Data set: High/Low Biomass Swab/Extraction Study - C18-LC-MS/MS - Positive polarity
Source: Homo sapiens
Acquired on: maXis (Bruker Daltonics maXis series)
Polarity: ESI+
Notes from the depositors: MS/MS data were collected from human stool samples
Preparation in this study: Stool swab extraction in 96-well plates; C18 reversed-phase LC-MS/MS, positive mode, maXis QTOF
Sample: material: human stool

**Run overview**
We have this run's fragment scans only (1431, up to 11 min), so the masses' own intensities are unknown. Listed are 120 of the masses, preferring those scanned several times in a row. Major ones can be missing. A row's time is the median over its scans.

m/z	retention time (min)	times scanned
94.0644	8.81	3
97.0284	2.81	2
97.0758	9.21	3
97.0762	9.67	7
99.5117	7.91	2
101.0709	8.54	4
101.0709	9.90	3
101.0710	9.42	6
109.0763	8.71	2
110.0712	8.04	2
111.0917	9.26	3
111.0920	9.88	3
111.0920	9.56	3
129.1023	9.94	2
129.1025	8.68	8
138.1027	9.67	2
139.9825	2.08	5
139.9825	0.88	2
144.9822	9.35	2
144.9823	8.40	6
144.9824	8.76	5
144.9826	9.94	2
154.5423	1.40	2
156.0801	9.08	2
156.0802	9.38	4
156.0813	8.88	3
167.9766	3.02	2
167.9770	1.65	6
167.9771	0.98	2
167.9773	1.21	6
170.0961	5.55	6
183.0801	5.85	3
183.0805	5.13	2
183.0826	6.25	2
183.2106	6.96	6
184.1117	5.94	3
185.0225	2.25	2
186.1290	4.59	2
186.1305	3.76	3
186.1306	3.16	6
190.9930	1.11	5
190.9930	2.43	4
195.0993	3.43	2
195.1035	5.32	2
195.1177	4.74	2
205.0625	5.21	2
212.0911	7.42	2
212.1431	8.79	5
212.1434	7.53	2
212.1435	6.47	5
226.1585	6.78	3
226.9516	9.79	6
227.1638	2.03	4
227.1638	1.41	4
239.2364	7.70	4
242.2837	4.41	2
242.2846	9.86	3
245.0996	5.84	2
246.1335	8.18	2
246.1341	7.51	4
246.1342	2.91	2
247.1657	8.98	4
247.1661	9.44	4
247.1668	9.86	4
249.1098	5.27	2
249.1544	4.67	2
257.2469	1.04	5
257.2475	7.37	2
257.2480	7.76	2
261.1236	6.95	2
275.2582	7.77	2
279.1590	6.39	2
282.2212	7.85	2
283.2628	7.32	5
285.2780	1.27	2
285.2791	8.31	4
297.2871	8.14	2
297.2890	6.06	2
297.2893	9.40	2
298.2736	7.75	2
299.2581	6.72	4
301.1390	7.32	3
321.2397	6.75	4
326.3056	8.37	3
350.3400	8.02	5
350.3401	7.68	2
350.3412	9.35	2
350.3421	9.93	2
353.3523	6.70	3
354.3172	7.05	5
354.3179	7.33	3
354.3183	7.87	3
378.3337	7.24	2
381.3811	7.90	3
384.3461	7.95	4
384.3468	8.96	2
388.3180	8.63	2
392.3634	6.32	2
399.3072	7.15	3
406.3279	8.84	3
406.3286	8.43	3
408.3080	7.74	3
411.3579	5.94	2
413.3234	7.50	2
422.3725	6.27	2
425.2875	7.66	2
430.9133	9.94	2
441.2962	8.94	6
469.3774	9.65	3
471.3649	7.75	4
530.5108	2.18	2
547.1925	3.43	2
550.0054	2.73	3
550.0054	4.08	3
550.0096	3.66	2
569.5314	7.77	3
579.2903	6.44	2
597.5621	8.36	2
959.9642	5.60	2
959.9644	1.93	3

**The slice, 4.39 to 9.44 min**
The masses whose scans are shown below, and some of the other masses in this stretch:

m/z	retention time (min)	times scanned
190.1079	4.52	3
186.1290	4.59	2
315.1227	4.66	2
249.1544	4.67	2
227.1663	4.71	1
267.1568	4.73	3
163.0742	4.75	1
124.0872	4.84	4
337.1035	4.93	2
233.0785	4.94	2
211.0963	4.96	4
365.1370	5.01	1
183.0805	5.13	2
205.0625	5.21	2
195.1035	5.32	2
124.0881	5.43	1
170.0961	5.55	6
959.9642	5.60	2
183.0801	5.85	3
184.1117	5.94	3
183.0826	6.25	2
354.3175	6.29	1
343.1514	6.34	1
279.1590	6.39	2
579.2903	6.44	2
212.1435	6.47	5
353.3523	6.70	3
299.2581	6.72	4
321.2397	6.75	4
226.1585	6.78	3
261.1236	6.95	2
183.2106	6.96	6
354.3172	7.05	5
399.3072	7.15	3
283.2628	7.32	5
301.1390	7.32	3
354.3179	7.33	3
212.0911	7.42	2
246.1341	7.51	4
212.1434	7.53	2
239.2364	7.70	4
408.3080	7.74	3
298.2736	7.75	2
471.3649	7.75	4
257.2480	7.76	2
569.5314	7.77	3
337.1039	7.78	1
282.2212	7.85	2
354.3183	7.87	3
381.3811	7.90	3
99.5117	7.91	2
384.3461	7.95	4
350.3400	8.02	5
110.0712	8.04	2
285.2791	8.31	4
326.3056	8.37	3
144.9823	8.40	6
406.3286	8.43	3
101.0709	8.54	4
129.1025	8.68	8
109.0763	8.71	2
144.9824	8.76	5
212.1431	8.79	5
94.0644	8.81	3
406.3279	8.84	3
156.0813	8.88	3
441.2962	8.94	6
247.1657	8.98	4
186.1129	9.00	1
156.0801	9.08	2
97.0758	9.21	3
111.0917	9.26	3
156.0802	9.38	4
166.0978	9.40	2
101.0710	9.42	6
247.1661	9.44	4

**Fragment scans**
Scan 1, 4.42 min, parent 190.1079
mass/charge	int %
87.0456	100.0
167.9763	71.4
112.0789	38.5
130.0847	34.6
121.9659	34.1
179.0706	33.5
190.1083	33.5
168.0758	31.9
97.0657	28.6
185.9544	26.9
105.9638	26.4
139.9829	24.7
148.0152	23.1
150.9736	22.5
Tentative composition C8H16NO4+. Much of the strong signal is not assigned to this ion.

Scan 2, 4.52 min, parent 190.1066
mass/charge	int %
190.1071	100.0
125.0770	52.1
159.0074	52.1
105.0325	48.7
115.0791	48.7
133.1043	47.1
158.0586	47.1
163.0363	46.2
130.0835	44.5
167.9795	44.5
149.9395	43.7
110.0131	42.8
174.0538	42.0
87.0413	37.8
Tentative composition C8H16NO4+. A better scan would help confirm this. Much of the strong signal is not assigned to this ion.

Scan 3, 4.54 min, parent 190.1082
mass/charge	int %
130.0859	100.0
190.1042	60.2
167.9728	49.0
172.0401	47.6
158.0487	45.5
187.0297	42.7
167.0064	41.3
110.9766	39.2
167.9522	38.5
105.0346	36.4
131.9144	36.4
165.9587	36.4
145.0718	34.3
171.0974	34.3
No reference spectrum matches. No formula scored well. Mass differences fit C2H4O2 to 130.0859.

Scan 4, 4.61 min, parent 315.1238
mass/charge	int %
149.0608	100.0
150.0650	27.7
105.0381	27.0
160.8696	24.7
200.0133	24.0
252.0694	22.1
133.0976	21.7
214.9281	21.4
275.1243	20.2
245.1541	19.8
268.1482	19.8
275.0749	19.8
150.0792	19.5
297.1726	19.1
Tentative composition C18H19O5+. A better scan would help confirm this. Much of the strong signal is not assigned to this ion.

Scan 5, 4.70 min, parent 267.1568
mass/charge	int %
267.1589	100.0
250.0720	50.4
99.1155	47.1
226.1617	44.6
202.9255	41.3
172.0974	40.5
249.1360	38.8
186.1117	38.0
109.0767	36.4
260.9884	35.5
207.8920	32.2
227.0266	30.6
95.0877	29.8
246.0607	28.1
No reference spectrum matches. No formula scored well. Low-mass fragments fit 109.0767 C6H9N2+, 99.1155 C7H15+.

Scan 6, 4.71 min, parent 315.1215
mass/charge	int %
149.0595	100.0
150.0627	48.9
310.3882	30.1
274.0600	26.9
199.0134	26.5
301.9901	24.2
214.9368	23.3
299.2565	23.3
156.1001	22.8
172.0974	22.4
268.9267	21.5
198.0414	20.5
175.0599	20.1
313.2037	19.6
Tentative composition C18H19O5+. A better scan would help confirm this. Much of the strong signal is not assigned to this ion.

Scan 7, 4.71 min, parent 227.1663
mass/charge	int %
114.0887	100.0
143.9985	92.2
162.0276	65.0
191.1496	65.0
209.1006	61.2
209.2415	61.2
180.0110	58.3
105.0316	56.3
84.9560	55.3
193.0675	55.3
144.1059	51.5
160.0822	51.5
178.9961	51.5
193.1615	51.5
Tentative composition C13H23O3+. A better scan would help confirm this. Much of the strong signal is not assigned to this ion.

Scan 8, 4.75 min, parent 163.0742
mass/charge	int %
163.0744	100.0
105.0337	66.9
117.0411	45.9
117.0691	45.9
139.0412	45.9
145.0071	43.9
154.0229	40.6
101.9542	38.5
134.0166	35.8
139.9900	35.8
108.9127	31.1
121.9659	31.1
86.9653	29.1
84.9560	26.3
Tentative composition C10H11O2+. A better scan would help confirm this. Much of the strong signal is not assigned to this ion.

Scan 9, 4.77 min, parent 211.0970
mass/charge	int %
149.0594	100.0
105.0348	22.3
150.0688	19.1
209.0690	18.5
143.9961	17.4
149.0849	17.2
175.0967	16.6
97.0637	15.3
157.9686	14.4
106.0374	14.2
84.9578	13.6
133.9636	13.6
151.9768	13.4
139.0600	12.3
Tentative composition C11H15O4+.

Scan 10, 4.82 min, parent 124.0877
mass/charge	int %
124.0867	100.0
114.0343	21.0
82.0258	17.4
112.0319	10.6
Tentative composition C6H10N3+. A better scan would help confirm this.

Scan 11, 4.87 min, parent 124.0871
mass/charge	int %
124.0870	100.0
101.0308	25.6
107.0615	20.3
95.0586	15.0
Ion C6H10N3+, likely [M+H]+ of C6H9N3; structure open.

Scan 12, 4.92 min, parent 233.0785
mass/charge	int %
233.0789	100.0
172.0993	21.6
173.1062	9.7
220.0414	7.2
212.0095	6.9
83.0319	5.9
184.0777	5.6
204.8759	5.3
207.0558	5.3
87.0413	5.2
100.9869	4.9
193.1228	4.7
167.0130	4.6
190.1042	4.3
Tentative composition C11H14NaO4+. This ion alone may not settle the call.

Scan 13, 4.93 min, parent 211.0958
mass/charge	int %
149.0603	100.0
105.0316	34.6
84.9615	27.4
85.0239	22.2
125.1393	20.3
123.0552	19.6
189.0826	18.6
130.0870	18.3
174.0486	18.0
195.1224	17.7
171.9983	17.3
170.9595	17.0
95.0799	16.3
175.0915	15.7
Tentative composition C11H15O4+. A better scan would help confirm this. Much of the strong signal is not assigned to this ion.

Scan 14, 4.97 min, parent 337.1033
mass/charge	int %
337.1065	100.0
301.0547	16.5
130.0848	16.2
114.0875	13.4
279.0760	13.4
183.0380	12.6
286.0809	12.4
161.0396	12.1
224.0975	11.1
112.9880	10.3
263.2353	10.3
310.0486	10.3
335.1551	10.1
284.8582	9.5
Tentative composition C18H18NaO5+. This ion alone may not settle the call.

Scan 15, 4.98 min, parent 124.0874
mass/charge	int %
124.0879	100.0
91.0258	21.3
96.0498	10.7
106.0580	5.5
Composition C6H10N3+; not identified further. A better scan would help confirm this.

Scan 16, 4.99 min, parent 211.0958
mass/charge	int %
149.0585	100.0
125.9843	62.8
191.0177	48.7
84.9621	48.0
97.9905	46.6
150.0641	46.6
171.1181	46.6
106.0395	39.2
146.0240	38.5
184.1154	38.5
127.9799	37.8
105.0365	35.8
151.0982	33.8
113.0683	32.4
Tentative composition C11H15O4+. A better scan would help confirm this. Much of the strong signal is not assigned to this ion.

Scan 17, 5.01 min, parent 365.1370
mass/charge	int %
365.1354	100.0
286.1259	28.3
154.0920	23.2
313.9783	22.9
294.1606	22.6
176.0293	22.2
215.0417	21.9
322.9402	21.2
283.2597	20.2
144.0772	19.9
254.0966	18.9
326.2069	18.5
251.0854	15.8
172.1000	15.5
Composition C20H22NaO5+; not identified further. This ion alone may not settle the call. Much of the strong signal is not assigned to this ion.

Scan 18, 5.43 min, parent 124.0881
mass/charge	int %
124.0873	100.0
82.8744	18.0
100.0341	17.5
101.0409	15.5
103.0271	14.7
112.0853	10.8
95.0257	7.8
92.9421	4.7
Tentative composition C6H10N3+. A better scan would help confirm this.

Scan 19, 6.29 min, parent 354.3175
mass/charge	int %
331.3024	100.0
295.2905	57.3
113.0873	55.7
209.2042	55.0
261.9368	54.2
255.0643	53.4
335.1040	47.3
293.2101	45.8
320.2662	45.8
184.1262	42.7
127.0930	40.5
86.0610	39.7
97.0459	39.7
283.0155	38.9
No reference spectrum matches. No formula scored well. Low-mass fragments fit 86.0610 C4H8NO+.

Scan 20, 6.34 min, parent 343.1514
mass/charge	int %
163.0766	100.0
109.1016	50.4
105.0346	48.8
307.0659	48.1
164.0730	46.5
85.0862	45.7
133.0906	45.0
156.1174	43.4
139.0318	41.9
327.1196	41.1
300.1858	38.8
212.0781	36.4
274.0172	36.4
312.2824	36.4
Tentative composition C20H23O5+. A better scan would help confirm this. Much of the strong signal is not assigned to this ion.

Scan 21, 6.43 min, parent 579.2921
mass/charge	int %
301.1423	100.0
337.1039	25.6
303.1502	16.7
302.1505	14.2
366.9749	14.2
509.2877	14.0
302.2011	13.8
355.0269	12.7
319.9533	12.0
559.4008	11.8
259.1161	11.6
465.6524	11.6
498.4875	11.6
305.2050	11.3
Ion C32H44NaO8+, likely [2M+Na]+ of C16H22O4; structure open. This ion alone may not settle the call.
Fragment ions:
m/z 337.1039 C18H18NaO5+

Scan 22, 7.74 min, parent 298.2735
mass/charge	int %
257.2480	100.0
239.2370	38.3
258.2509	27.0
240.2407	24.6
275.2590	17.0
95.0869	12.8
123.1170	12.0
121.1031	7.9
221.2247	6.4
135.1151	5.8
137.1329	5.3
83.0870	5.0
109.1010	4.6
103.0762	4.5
Composition C18H36NO2+; not identified further.
Fragment ions:
m/z 83.0870 C6H11+
m/z 95.0869 C7H11+
m/z 103.0762 C5H11O2+ (C13H25N lost)
m/z 109.1010 C8H13+ (C10H23NO2 lost)
m/z 123.1170 C9H15+ (C9H21NO2 lost)
m/z 137.1329 C10H17+ (C8H19NO2 lost)
m/z 221.2247 C16H29+ (C2H7NO2 lost)
m/z 239.2370 C16H31O+ (C2H5NO lost)
m/z 257.2480 C16H33O2+ (C2H3N lost)

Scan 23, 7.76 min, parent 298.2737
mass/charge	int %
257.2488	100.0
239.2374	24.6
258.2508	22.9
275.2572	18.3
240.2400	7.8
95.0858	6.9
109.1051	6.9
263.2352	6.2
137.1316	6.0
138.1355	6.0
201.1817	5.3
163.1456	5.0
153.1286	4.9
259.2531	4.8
Composition C18H36NO2+; not identified further.
Fragment ions:
m/z 95.0858 C7H11+
m/z 137.1316 C10H17+ (C8H19NO2 lost)
m/z 153.1286 C10H17O+ (C8H19NO lost)
m/z 239.2374 C16H31O+ (C2H5NO lost)
m/z 257.2488 C16H33O2+ (C2H3N lost)
m/z 263.2352 C18H31O+ (H2O + NH3 lost)

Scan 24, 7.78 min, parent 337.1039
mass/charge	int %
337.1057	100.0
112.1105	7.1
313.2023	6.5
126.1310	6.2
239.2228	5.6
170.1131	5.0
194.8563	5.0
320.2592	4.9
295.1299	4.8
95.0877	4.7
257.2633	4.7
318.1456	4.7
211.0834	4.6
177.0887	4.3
Tentative composition C18H18NaO5+. This ion alone may not settle the call.

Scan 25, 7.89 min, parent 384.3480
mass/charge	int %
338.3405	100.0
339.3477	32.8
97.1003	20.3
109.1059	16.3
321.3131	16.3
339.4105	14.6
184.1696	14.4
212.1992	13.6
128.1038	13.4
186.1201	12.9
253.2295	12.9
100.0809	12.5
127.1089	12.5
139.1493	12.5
Composition C23H46NO3+; not identified further.
Fragment ions:
m/z 97.1003 C7H13+
m/z 139.1493 C10H19+
m/z 184.1696 C11H22NO+
m/z 212.1992 C13H26NO+ (C10H20O2 lost)
m/z 321.3131 C22H41O+ (CH5NO2 lost)
m/z 338.3405 C22H44NO+ (CH2O2 lost)

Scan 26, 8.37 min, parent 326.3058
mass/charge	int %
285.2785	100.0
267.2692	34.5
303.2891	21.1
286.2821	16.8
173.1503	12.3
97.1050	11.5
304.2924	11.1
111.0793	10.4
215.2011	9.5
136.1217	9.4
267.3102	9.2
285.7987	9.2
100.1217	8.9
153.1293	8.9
Composition C20H40NO2+; not identified further.
Fragment ions:
m/z 111.0793 C7H11O+
m/z 215.2011 C13H27O2+ (C7H13N lost)
m/z 267.2692 C18H35O+ (C2H5NO lost)
m/z 285.2785 C18H37O2+ (C2H3N lost)
Candidates for C20H36O2 [M+NH4]+, with the chance of each:
Sclareol, C=CC(C)(O)CCC1C(C)(O)CCC2C(C)(C)CCCC21C 24%
not listed 76%

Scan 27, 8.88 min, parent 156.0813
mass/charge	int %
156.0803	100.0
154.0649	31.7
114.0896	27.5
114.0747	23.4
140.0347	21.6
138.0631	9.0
Tentative composition C11H10N+.

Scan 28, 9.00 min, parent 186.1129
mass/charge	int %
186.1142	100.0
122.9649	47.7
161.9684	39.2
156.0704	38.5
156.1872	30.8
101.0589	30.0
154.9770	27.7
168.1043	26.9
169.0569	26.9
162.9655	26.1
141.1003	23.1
Tentative composition C9H16NO3+. This ion alone may not settle the call.

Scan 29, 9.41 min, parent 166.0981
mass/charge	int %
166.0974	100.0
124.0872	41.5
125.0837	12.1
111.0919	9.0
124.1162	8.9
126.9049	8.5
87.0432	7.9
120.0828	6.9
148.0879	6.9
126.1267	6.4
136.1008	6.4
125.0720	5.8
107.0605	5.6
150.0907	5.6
Tentative composition C8H12N3O+.
Fragment ions:
m/z 107.0605 C6H7N2+ (C2H5NO lost)
m/z 111.0919 C6H11N2+ (C2HNO lost)
m/z 124.0872 C6H10N3+ (C2H2O lost)
m/z 125.0720 C6H9N2O+ (C2H3N lost)
m/z 148.0879 C8H10N3+ (H2O lost)
m/z 166.0974 C8H12N3O+ (precursor)

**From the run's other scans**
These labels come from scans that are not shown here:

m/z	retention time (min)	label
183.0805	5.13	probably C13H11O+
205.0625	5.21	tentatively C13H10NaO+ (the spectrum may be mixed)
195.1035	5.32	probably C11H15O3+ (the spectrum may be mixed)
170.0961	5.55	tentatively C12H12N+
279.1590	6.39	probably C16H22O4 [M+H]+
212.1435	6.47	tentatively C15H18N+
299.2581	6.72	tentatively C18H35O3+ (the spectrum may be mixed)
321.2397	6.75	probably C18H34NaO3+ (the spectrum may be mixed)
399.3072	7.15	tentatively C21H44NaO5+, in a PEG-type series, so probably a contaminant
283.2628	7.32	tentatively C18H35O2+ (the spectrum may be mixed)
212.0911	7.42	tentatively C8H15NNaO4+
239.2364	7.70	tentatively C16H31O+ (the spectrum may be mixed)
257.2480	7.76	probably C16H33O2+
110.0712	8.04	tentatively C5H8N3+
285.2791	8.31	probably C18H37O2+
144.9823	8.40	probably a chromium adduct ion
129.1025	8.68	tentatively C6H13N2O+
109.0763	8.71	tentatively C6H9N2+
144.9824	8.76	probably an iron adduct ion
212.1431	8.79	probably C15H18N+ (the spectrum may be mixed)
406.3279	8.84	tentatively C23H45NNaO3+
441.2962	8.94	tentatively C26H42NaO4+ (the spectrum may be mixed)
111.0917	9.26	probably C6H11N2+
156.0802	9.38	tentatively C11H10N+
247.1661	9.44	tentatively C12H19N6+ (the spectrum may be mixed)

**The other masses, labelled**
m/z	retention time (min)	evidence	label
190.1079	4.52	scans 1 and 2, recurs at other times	tentatively C8H16NO4+ (the spectrum may be mixed) (perhaps background, or a peak's tail)
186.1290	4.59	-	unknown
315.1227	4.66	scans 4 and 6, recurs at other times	tentatively C18H19O5+ (the spectrum may be mixed) (perhaps background, or a peak's tail)
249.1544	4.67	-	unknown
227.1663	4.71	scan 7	tentatively C13H23O3+ (the spectrum may be mixed)
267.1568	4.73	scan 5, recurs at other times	unknown (perhaps background, or a peak's tail)
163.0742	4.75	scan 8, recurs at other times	tentatively C10H11O2+ (the spectrum may be mixed) (perhaps background, or a peak's tail)
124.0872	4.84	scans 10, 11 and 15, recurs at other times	probably C6H9N3 [M+H]+ (perhaps background, or a peak's tail)
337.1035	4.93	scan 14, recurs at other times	tentatively C18H18NaO5+ (perhaps background, or a peak's tail)
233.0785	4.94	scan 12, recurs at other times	tentatively C11H14NaO4+ (perhaps background, or a peak's tail)
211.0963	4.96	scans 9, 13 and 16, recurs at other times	tentatively C11H15O4+ (perhaps background, or a peak's tail)
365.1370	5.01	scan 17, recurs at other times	probably C20H22NaO5+ (the spectrum may be mixed) (perhaps background, or a peak's tail)
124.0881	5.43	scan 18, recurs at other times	tentatively C6H10N3+ (perhaps background, or a peak's tail)
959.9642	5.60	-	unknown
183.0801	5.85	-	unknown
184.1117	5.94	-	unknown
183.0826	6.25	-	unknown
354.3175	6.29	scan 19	unknown
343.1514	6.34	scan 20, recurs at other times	tentatively C20H23O5+ (the spectrum may be mixed) (perhaps background, or a peak's tail)
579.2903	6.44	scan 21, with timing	probably [2M+Na]+ of the molecule that gives 279.1590 (C16H22O4)
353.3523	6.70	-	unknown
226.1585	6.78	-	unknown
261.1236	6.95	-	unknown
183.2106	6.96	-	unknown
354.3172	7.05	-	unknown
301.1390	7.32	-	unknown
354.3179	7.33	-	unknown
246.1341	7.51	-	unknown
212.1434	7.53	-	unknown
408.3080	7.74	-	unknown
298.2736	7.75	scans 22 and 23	C18H36NO2+
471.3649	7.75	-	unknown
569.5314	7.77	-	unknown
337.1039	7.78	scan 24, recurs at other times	tentatively C18H18NaO5+ (perhaps background, or a peak's tail)
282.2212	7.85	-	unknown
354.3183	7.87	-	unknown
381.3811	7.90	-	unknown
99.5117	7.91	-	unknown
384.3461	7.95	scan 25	C23H46NO3+
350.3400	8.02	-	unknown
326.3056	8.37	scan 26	C20H40NO2+
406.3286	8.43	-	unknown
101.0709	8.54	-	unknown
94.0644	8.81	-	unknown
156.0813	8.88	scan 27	tentatively C11H10N+
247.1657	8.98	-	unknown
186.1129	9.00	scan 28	tentatively C9H16NO3+
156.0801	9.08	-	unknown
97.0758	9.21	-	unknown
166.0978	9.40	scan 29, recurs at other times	tentatively C8H12N3O+ (perhaps background, or a peak's tail)
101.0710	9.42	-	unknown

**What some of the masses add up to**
- At 6.39 min, 2 masses probably come from one molecule, C16H22O4: 279.1590 [M+H]+ and 579.2903 [2M+Na]+.